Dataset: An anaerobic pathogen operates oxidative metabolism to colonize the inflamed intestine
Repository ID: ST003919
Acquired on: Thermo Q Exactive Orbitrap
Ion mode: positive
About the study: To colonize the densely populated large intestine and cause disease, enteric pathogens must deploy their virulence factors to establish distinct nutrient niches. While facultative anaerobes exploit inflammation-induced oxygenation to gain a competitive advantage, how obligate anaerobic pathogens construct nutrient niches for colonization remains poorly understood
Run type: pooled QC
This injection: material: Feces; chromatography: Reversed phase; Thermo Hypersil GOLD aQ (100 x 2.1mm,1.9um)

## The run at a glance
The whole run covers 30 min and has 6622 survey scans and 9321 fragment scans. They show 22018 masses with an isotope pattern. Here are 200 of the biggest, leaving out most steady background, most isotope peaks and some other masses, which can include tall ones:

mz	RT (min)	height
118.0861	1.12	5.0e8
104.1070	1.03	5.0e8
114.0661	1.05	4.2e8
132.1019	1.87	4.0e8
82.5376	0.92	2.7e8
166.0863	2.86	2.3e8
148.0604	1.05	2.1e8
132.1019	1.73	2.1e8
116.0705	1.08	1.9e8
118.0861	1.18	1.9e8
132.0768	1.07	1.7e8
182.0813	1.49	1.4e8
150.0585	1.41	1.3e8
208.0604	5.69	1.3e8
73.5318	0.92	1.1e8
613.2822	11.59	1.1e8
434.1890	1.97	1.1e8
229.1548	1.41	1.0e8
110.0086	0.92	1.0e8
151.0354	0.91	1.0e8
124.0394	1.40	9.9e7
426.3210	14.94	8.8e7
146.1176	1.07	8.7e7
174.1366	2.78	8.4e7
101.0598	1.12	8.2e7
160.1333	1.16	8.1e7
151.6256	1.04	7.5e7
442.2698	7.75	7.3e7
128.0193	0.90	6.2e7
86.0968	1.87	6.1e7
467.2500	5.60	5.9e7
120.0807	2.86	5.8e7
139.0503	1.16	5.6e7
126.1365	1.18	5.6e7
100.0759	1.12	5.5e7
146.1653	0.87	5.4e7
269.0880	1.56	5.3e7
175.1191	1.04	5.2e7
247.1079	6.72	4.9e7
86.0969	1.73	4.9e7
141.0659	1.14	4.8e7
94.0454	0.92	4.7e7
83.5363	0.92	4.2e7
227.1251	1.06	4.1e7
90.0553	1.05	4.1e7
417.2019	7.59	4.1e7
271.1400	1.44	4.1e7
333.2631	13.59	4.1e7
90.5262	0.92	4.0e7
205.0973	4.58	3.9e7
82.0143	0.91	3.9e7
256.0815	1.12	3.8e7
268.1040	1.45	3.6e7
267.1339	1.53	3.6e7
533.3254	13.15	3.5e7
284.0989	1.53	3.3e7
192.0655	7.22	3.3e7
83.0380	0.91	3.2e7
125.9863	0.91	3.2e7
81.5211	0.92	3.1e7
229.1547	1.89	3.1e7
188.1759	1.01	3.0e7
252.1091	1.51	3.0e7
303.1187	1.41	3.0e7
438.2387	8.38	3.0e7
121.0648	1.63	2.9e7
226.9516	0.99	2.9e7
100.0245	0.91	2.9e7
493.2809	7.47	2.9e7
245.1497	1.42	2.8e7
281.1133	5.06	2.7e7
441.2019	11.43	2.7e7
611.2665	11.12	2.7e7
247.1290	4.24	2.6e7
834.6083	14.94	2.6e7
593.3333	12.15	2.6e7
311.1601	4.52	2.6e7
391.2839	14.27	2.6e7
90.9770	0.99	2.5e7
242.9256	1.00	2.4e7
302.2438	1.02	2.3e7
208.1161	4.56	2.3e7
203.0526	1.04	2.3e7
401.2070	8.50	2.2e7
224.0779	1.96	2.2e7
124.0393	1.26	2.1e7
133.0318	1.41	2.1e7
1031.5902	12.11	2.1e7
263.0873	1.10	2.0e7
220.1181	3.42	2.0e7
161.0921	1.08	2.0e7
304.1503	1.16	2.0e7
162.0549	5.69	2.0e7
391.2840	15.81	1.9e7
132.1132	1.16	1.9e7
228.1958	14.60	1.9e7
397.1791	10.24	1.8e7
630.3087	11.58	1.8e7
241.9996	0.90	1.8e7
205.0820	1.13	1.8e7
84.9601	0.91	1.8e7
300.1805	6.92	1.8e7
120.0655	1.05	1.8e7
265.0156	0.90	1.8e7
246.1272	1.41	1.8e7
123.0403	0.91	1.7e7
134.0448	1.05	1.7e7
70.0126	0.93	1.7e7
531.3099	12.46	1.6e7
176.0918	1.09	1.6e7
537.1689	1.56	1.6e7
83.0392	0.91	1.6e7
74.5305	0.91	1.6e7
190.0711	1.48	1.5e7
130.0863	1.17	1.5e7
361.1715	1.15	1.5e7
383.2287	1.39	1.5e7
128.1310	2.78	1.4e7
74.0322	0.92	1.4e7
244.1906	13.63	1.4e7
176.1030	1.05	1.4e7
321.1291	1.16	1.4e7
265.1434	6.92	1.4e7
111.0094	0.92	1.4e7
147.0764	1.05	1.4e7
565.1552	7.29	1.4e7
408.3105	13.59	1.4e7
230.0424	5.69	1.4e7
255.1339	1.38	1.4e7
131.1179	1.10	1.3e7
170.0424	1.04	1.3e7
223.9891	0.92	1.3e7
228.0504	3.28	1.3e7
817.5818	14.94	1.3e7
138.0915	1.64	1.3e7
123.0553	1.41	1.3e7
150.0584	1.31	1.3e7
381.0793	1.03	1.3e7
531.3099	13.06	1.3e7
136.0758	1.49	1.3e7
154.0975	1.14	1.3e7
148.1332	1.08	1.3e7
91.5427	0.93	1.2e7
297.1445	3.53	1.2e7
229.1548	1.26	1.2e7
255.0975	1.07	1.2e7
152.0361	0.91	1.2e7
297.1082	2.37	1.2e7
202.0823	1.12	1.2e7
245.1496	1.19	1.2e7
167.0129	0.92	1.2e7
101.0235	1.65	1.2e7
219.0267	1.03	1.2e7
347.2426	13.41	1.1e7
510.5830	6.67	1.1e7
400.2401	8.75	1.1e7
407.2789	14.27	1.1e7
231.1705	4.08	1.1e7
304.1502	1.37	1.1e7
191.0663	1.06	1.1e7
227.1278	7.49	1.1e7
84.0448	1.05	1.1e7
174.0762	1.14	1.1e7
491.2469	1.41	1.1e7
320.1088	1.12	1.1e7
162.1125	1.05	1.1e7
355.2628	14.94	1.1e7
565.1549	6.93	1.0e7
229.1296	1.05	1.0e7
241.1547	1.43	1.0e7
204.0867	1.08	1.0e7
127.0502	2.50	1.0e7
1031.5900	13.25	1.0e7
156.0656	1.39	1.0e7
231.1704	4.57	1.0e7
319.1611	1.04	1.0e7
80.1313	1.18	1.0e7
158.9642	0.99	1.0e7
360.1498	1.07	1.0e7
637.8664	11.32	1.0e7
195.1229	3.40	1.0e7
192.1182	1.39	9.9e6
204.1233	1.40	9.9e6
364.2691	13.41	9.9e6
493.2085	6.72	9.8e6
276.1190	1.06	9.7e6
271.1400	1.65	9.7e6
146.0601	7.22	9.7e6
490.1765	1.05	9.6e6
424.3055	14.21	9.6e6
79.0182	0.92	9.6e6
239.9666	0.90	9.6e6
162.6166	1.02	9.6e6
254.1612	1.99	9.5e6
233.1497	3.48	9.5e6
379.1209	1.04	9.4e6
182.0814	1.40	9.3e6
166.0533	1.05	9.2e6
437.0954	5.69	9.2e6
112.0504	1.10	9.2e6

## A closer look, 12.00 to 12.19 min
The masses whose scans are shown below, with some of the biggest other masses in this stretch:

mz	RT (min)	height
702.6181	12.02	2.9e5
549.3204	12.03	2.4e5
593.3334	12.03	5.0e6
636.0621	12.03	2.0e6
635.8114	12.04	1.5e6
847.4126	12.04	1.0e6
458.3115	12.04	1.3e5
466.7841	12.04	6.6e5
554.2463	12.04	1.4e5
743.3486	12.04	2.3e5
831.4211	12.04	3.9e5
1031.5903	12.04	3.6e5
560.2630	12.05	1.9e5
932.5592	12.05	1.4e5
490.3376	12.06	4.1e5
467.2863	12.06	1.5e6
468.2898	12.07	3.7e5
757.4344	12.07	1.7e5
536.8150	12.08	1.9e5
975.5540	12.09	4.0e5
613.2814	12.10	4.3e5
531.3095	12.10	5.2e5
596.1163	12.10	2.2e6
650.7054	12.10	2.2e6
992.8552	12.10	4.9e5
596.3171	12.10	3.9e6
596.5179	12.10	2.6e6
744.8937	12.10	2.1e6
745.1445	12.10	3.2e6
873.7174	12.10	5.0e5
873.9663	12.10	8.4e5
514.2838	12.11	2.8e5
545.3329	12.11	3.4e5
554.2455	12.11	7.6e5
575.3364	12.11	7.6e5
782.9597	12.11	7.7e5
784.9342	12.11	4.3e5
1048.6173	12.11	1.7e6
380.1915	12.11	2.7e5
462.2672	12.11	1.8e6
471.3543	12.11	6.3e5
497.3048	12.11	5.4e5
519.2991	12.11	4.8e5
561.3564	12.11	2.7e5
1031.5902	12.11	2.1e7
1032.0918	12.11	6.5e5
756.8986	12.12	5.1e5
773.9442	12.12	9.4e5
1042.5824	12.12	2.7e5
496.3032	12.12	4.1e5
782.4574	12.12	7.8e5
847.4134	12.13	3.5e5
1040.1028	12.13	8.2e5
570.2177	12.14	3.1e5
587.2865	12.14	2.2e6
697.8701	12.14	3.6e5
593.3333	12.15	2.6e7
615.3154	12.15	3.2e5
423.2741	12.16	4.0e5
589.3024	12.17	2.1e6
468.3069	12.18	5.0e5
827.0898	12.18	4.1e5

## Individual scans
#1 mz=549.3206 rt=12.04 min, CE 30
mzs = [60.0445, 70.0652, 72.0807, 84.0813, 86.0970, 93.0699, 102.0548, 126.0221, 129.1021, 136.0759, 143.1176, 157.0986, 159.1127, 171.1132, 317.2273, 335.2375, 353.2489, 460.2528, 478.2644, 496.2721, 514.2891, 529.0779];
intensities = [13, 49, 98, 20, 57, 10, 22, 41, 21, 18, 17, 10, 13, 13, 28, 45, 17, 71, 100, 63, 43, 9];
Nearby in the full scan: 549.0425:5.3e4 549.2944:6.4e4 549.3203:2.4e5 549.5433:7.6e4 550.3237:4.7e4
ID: Best ion formula, uncertain: C26H49N2O8S+. Another ion of the same compound would help confirm this.
Peak assignments: 496.2721 C26H42NO6S+; 460.2528 C26H38NO4S+; 353.2489 C24H33O2+; 171.1132 C8H15N2O2+; 159.1127 C7H15N2O2+; 143.1176 C7H15N2O+; 136.0759 C8H10NO+; 129.1021 C6H13N2O+; 126.0221 C2H8NO3S+; 102.0548 C4H8NO2+; 93.0699 C7H9+; 86.0970 C5H12N+; 84.0813 C5H10N+; 72.0807 C4H10N+; 70.0652 C4H8N+; 60.0445 C2H6NO+

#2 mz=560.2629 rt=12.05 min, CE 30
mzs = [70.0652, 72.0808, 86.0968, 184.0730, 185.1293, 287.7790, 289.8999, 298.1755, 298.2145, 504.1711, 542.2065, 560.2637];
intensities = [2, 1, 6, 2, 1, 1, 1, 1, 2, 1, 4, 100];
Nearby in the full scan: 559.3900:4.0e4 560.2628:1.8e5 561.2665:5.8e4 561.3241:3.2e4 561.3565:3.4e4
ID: Low-mass fragments fit 86.0968 C5H12N+, 72.0808 C4H10N+, 70.0652 C4H8N+.

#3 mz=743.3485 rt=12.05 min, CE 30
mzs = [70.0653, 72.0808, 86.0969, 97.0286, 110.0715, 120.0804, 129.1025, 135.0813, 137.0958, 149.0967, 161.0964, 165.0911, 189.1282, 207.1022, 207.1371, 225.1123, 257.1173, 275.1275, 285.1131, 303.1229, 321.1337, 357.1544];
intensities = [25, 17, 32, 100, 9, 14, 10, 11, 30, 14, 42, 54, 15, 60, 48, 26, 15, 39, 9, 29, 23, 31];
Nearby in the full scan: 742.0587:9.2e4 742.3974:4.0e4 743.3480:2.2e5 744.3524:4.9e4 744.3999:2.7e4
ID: Low-mass fragments fit 165.0911 C10H13O2+, 137.0958 C9H13O+, 129.1025 C6H13N2O+, 120.0804 C8H10N+, 110.0715 C5H8N3+, 97.0286 C5H5O2+, 86.0969 C5H12N+, 72.0808 C4H10N+, 70.0653 C4H8N+.

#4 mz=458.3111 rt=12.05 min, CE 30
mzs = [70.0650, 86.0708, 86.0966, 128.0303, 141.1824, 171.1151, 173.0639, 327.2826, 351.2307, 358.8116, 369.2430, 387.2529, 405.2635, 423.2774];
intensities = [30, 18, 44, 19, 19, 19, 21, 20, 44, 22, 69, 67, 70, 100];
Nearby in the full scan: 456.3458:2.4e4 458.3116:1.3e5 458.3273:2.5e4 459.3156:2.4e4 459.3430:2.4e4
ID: Low-mass fragments fit 86.0966 C5H12N+, 70.0650 C4H8N+.

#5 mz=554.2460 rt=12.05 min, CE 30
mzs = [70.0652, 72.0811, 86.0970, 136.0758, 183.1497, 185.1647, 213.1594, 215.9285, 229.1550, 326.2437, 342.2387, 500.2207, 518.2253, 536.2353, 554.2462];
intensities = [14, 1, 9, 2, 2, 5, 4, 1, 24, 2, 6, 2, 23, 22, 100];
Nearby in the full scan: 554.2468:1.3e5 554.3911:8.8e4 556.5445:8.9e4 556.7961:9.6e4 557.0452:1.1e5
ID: Precursor loses H2O to 536.2353, 2 H2O to 518.2253. Low-mass fragments fit 136.0758 C8H10NO+, 86.0970 C5H12N+, 72.0811 C4H10N+, 70.0652 C4H8N+.

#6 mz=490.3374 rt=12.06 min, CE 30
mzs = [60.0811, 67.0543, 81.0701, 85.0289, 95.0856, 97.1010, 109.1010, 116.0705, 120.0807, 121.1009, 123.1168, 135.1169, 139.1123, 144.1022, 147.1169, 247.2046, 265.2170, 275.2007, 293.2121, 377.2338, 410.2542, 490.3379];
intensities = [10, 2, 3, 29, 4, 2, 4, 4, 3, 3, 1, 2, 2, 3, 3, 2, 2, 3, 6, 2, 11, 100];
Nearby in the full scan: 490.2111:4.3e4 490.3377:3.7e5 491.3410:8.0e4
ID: Tentatively the lipid CAR 18:1;O4 (C25H47NO8, [M+H]+).
Peak assignments: 490.3379 precursor; 410.2542 C22H36NO6+; 377.2338 C22H33O5+; 265.2170 C17H29O2+; 147.1169 C11H15+; 144.1022 C7H14NO2+; 139.1123 C9H15O+; 135.1169 C10H15+; 123.1168 C9H15+; 121.1009 C9H13+; 120.0807 C8H10N+; 116.0705 C5H10NO2+; 109.1010 C8H13+; 97.1010 C7H13+; 95.0856 C7H11+; 85.0289 C4H5O2+; 81.0701 C6H9+; 67.0543 C5H7+; 60.0811 C3H10N+

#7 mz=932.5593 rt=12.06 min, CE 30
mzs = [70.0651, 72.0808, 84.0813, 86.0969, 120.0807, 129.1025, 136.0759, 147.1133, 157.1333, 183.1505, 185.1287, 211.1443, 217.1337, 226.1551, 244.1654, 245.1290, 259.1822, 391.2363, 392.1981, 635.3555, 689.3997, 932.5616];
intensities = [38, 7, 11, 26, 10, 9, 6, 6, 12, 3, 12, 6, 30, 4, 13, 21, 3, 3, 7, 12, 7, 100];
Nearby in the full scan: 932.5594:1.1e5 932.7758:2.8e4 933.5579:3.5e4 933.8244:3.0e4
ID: Low-mass fragments fit 157.1333 C8H17N2O+, 147.1133 C6H15N2O2+, 136.0759 C8H10NO+, 129.1025 C6H13N2O+, 120.0807 C8H10N+, 86.0969 C5H12N+, 84.0813 C5H10N+, 72.0808 C4H10N+, 70.0651 C4H8N+.

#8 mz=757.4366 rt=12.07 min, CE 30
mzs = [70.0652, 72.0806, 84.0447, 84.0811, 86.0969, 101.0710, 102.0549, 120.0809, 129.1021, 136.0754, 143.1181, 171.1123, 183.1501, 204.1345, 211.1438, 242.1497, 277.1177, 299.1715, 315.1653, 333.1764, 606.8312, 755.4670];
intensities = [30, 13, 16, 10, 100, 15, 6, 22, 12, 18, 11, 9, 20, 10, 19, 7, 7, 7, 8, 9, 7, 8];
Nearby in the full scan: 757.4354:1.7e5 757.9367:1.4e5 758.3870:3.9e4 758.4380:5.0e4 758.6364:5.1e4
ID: Low-mass fragments fit 143.1181 C7H15N2O+, 136.0754 C8H10NO+, 129.1021 C6H13N2O+, 120.0809 C8H10N+, 102.0549 C4H8NO2+, 101.0710 C4H9N2O+, 86.0969 C5H12N+, 84.0811 C5H10N+, 84.0447 C4H6NO+, 72.0806 C4H10N+, 70.0652 C4H8N+. The spectrum may be mixed.

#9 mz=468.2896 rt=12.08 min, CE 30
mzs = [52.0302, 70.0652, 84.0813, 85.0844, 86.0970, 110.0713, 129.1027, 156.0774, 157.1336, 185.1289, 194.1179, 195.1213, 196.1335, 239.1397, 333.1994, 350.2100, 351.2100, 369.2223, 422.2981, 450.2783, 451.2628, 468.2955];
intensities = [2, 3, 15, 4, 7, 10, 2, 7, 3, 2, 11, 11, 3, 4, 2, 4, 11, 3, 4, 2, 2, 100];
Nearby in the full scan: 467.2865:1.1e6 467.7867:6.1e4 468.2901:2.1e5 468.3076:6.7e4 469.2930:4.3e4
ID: Precursor loses NH3 to 451.2628, H2O to 450.2783. Low-mass fragments fit 157.1336 C8H17N2O+, 129.1027 C6H13N2O+, 110.0713 C5H8N3+, 86.0970 C5H12N+, 84.0813 C5H10N+, 70.0652 C4H8N+. Tentative formulas, best first: C24H42N3O4S+ 0.50.

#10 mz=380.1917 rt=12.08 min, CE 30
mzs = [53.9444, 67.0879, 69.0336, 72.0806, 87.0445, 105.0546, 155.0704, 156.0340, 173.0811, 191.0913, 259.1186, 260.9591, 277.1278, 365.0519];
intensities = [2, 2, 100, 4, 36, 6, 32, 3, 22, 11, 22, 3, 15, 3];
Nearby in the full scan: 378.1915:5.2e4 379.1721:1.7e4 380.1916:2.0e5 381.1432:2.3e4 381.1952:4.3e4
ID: [M+NH4]+ of C16H26O9, probably CC(O)CC(=O)OC(C)CC(=O)OC(C)CC(=O)OC(C)CC(=O)O.
Chance of each structure for C16H26O9 [M+NH4]+: 0.78 CC(O)CC(=O)OC(C)CC(=O)OC(C)CC(=O)OC(C)CC(=O)O; 0.22 not listed
Peak assignments: 277.1278 C12H21O7+; 259.1186 C12H19O6+; 191.0913 C8H15O5+; 173.0811 C8H13O4+; 155.0704 C8H11O3+; 105.0546 C4H9O3+; 87.0445 C4H7O2+; 69.0336 C4H5O+

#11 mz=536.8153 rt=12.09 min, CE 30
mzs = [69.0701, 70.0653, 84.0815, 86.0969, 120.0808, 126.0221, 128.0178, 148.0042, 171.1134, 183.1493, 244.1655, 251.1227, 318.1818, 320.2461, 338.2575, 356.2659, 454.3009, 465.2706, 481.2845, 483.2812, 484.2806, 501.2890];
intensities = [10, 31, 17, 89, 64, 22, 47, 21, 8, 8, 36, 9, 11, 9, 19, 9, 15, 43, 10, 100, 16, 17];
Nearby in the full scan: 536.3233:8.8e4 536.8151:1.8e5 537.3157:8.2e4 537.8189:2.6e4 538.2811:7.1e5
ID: Low-mass fragments fit 171.1134 C8H15N2O2+, 120.0808 C8H10N+, 86.0969 C5H12N+, 70.0653 C4H8N+, 69.0701 C5H9+. The spectrum may be mixed.

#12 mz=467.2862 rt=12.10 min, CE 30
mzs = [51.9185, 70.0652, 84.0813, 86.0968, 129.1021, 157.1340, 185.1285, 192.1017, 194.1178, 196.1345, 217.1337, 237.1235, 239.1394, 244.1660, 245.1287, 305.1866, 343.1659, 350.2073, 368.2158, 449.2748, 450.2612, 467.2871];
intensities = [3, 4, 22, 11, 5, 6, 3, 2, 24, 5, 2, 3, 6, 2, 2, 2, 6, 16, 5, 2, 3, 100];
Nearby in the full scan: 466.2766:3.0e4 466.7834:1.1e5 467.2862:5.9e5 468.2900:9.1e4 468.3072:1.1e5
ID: Formula C23H38N4O6 ([M+H]+), rings plus double bonds: 7. No structure assigned.
Peak assignments: 467.2871 precursor; 450.2612 C23H36N3O6+; 449.2748 C23H37N4O5+; 350.2073 C18H28N3O4+; 305.1866 C17H25N2O3+; 245.1287 C14H17N2O2+; 244.1660 C11H22N3O3+; 239.1394 C12H19N2O3+; 237.1235 C12H17N2O3+; 217.1337 C13H17N2O+; 194.1178 C11H16NO2+; 192.1017 C11H14NO2+; 185.1285 C9H17N2O2+; 157.1340 C8H17N2O+; 129.1021 C6H13N2O+; 86.0968 C5H12N+; 84.0813 C5H10N+; 70.0652 C4H8N+

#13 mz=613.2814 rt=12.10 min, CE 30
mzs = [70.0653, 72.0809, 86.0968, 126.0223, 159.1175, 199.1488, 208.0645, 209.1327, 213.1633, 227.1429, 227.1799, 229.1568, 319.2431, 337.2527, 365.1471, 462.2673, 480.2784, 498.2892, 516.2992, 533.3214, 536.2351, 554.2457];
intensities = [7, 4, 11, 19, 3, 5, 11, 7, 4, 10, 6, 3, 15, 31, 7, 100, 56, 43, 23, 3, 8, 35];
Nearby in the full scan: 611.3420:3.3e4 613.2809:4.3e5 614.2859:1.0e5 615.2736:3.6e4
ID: The ion is C26H49N2O10S2+.

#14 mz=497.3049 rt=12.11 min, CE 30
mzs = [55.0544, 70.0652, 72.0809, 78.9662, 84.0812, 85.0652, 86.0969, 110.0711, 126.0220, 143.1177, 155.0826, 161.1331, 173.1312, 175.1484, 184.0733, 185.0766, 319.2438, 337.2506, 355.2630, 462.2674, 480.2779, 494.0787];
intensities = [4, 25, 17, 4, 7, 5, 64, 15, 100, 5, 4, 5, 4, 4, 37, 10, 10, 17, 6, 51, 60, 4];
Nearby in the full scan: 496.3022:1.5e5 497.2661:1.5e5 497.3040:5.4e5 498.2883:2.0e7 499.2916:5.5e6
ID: Probably PC 15:0, C23H46NO8P, as [M+H]+. What was isolated is the M+1 isotope of that ion.

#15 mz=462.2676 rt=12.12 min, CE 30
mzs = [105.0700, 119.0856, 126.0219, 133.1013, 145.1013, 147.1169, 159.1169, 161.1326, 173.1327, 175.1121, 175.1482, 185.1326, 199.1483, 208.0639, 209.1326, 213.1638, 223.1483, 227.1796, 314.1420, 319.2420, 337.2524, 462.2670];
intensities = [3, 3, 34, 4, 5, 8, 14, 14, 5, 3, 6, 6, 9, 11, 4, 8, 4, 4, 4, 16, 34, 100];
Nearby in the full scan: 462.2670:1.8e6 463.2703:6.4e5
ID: Level 3: related to the [M+H-2H2O]+ ion of taurohyocholic acid, CC(CCC(=O)NCCS(=O)(=O)O)C1CCC2C3C(O)C(O)C4CC(O)CCC4(C)C3CCC12C, with -H2O (-18.0106 Da). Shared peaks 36, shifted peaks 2. Ion formula C26H40NO4S+. The link is tentative.
Peak assignments: 462.2670 precursor; 337.2524 C24H33O+; 319.2420 C24H31+; 314.1420 C15H24NO4S+; 227.1796 C17H23+; 223.1483 C17H19+; 213.1638 C16H21+; 209.1326 C16H17+; 208.0639 C7H14NO4S+; 199.1483 C15H19+; 185.1326 C14H17+; 175.1482 C13H19+; 175.1121 C12H15O+; 173.1327 C13H17+; 161.1326 C12H17+; 159.1169 C12H15+; 147.1169 C11H15+; 145.1013 C11H13+; 133.1013 C10H13+; 126.0219 C2H8NO3S+; 119.0856 C9H11+; 105.0700 C8H9+

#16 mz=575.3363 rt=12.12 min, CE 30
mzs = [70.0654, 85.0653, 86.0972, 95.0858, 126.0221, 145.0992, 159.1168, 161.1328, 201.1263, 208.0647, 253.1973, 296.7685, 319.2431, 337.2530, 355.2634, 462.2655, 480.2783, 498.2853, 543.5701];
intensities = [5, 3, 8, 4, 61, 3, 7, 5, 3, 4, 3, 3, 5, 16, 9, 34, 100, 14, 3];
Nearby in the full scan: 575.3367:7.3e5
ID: C28H51N2O8S+; most likely C28H47NO8S as [M+NH4]+. No structure assigned.
Peak assignments: 480.2783 C26H42NO5S+; 337.2530 C16H37N2O3S+; 208.0647 C7H14NO4S+; 161.1328 C12H17+; 159.1168 C12H15+; 126.0221 C2H8NO3S+; 86.0972 C5H12N+; 70.0654 C4H8N+

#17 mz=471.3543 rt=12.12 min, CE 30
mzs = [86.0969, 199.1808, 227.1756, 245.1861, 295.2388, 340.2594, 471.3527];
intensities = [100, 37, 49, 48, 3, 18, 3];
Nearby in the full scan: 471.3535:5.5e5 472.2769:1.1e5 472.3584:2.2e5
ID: C24H47N4O5+; most likely C24H46N4O5 as [M+H]+. No structure assigned.
Peak assignments: 471.3527 precursor; 340.2594 C18H34N3O3+; 245.1861 C12H25N2O3+; 227.1756 C12H23N2O2+; 199.1808 C11H23N2O+; 86.0969 C5H12N+

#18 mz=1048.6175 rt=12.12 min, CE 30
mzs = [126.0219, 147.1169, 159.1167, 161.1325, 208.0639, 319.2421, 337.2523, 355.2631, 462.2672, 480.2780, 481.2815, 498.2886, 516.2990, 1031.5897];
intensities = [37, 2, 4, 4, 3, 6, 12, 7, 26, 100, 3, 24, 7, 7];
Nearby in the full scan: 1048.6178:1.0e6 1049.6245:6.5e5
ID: The ion is C52H94N3O14S2+. Another ion of the same compound would help confirm this.
Peak assignments: 1031.5897 C52H91N2O14S2+; 516.2990 C26H46NO7S+; 498.2886 C26H44NO6S+; 480.2780 C26H42NO5S+; 355.2631 C24H35O2+; 126.0219 C2H8NO3S+

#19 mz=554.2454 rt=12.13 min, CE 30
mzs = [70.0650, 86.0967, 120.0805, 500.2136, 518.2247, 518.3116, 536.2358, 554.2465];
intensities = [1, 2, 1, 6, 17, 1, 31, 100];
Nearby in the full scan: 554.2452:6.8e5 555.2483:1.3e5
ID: Precursor loses H2O to 536.2358, 2 H2O to 518.2247, 3 H2O to 500.2136. Tentative formulas, best first: C23H40NO14+ 0.72; C34H37NO4P+ 0.09. Top candidate: [M+H]+ of C23H39NO14. If C23H40NO14+: assigned ions: 536.2358 C23H38NO13+, 518.2247 C23H36NO12+, 500.2136 C23H34NO11+, 86.0967 C5H12N+, 70.0650 C4H8N+.

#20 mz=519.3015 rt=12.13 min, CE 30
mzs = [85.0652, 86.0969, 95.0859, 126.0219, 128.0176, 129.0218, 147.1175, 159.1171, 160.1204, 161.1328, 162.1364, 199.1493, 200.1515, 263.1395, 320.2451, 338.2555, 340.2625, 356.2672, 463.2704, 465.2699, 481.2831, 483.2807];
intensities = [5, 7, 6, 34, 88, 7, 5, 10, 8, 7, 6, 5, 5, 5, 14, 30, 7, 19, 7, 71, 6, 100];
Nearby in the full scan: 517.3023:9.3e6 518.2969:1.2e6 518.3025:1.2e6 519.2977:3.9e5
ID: Precursor loses 2 H2O to 483.2807, 3 H2O to 465.2699. Low-mass fragments fit 161.1328 C12H17+, 159.1171 C12H15+, 95.0859 C7H11+, 86.0969 C5H12N+, 85.0652 C5H9O+.

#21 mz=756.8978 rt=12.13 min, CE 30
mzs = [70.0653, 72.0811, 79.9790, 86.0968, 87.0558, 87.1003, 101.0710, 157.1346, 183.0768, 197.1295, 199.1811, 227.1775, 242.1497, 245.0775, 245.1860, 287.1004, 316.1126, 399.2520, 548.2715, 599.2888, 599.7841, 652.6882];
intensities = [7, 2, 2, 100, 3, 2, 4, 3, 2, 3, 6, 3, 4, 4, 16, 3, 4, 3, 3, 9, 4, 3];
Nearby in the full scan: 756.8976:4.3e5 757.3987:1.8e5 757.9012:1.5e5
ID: Low-mass fragments fit 86.0968 C5H12N+, 70.0653 C4H8N+.

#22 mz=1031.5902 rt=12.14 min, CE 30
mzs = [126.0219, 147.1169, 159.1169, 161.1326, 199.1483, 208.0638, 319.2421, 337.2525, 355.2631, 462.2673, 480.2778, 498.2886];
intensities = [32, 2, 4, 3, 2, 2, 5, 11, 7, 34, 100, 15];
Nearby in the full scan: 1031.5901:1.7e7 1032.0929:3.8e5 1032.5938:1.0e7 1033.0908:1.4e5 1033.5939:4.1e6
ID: The ion is C52H91N2O14S2+. Likely class: Steroids and steroid derivatives.
Peak assignments: 498.2886 C26H44NO6S+; 480.2778 C26H42NO5S+; 462.2673 C26H40NO4S+; 355.2631 C24H35O2+; 159.1169 C12H15+; 126.0219 C2H8NO3S+

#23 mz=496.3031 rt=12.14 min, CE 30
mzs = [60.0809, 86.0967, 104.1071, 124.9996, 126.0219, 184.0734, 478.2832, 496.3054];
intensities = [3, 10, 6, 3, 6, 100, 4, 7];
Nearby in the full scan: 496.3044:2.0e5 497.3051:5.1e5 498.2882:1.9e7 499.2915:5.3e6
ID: Low-mass fragments fit 104.1071 C5H14NO+, 86.0967 C5H12N+.

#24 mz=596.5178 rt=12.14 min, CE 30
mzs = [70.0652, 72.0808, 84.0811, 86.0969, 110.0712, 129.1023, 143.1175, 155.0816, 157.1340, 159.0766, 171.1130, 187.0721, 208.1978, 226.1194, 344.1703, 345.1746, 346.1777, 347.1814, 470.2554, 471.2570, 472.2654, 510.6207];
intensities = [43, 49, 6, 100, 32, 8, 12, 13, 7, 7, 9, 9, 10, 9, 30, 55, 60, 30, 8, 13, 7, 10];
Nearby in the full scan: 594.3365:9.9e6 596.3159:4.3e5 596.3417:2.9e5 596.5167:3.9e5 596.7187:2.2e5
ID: Low-mass fragments fit 171.1130 C8H15N2O2+, 159.0766 C6H11N2O3+, 157.1340 C8H17N2O+, 155.0816 C7H11N2O2+, 143.1175 C7H15N2O+, 129.1023 C6H13N2O+, 110.0712 C5H8N3+, 86.0969 C5H12N+, 84.0811 C5H10N+, 72.0808 C4H10N+, 70.0652 C4H8N+. The spectrum may be mixed.

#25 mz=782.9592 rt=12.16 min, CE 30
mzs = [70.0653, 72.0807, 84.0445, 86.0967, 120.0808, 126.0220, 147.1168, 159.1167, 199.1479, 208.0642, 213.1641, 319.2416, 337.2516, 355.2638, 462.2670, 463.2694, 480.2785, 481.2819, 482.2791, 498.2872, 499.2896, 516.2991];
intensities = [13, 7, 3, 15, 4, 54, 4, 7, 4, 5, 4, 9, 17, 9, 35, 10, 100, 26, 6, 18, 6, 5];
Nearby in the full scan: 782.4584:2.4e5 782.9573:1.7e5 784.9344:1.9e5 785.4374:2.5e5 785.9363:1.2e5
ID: Low-mass fragments fit 159.1167 C12H15+, 86.0967 C5H12N+, 72.0807 C4H10N+, 70.0653 C4H8N+. The spectrum may be mixed.

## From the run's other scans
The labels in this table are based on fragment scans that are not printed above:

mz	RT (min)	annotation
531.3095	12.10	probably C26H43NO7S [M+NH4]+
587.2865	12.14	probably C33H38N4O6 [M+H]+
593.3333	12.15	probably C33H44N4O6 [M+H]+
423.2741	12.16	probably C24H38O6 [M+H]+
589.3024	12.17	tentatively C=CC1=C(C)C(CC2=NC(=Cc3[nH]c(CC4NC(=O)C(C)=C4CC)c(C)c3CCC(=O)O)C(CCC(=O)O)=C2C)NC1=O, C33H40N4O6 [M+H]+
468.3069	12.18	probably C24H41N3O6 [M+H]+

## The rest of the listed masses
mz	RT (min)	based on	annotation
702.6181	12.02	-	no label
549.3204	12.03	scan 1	tentatively C26H49N2O8S+
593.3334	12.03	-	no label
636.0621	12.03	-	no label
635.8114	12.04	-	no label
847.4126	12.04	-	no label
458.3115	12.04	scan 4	no label
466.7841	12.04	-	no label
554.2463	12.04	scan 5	no label
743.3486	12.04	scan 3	no label
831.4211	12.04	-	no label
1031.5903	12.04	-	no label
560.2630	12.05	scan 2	no label
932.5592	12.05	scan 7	no label
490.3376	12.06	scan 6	tentatively CAR 18:1;O4, C25H47NO8 [M+H]+
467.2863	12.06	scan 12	probably C23H38N4O6 [M+H]+
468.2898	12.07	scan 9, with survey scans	probably an isotope peak of 467.2863
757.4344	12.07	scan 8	no label
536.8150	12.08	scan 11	no label
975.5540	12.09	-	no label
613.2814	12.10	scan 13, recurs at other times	probably C26H49N2O10S2+ (perhaps background, or a peak's tail)
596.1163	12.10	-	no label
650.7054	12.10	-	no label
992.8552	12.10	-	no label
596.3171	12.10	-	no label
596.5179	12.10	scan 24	no label
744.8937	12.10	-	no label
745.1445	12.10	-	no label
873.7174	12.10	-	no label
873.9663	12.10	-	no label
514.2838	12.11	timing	probably [M+H]+ of the molecule that gives 531.3095 (C26H43NO7S)
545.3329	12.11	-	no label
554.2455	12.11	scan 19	no label
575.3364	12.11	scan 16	probably C28H47NO8S [M+NH4]+
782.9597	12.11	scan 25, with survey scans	probably an isotope peak of 782.4574
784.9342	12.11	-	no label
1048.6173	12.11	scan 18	probably C52H94N3O14S2+
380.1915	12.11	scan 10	likely CC(O)CC(=O)OC(C)CC(=O)OC(C)CC(=O)OC(C)CC(=O)O, C16H26O9 [M+NH4]+
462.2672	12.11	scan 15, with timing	C26H40NO4S+, probably an in-source fragment of the molecule that gives 1031.5902 (C52H91N2O14S2+)
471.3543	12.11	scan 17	probably C24H46N4O5 [M+H]+
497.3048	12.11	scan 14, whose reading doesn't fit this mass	no label
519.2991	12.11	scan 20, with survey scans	probably an isotope peak of 516.2990
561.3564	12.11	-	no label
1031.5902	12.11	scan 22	C52H91N2O14S2+
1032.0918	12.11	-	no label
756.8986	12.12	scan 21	no label
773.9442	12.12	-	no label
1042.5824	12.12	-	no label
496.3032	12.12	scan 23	no label
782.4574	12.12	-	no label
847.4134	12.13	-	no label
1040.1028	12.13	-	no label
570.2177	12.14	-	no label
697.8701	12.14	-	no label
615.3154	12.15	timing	probably [M+Na]+ of the molecule that gives 593.3333 (C33H44N4O6)
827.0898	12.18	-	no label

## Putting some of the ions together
- At 12.10 min, 2 masses probably come from one molecule, C26H43NO7S: 531.3095 [M+NH4]+ and 514.2838 [M+H]+.
- At 12.15 min, 2 masses probably come from one molecule, C33H44N4O6: 593.3333 [M+H]+ and 615.3154 [M+Na]+.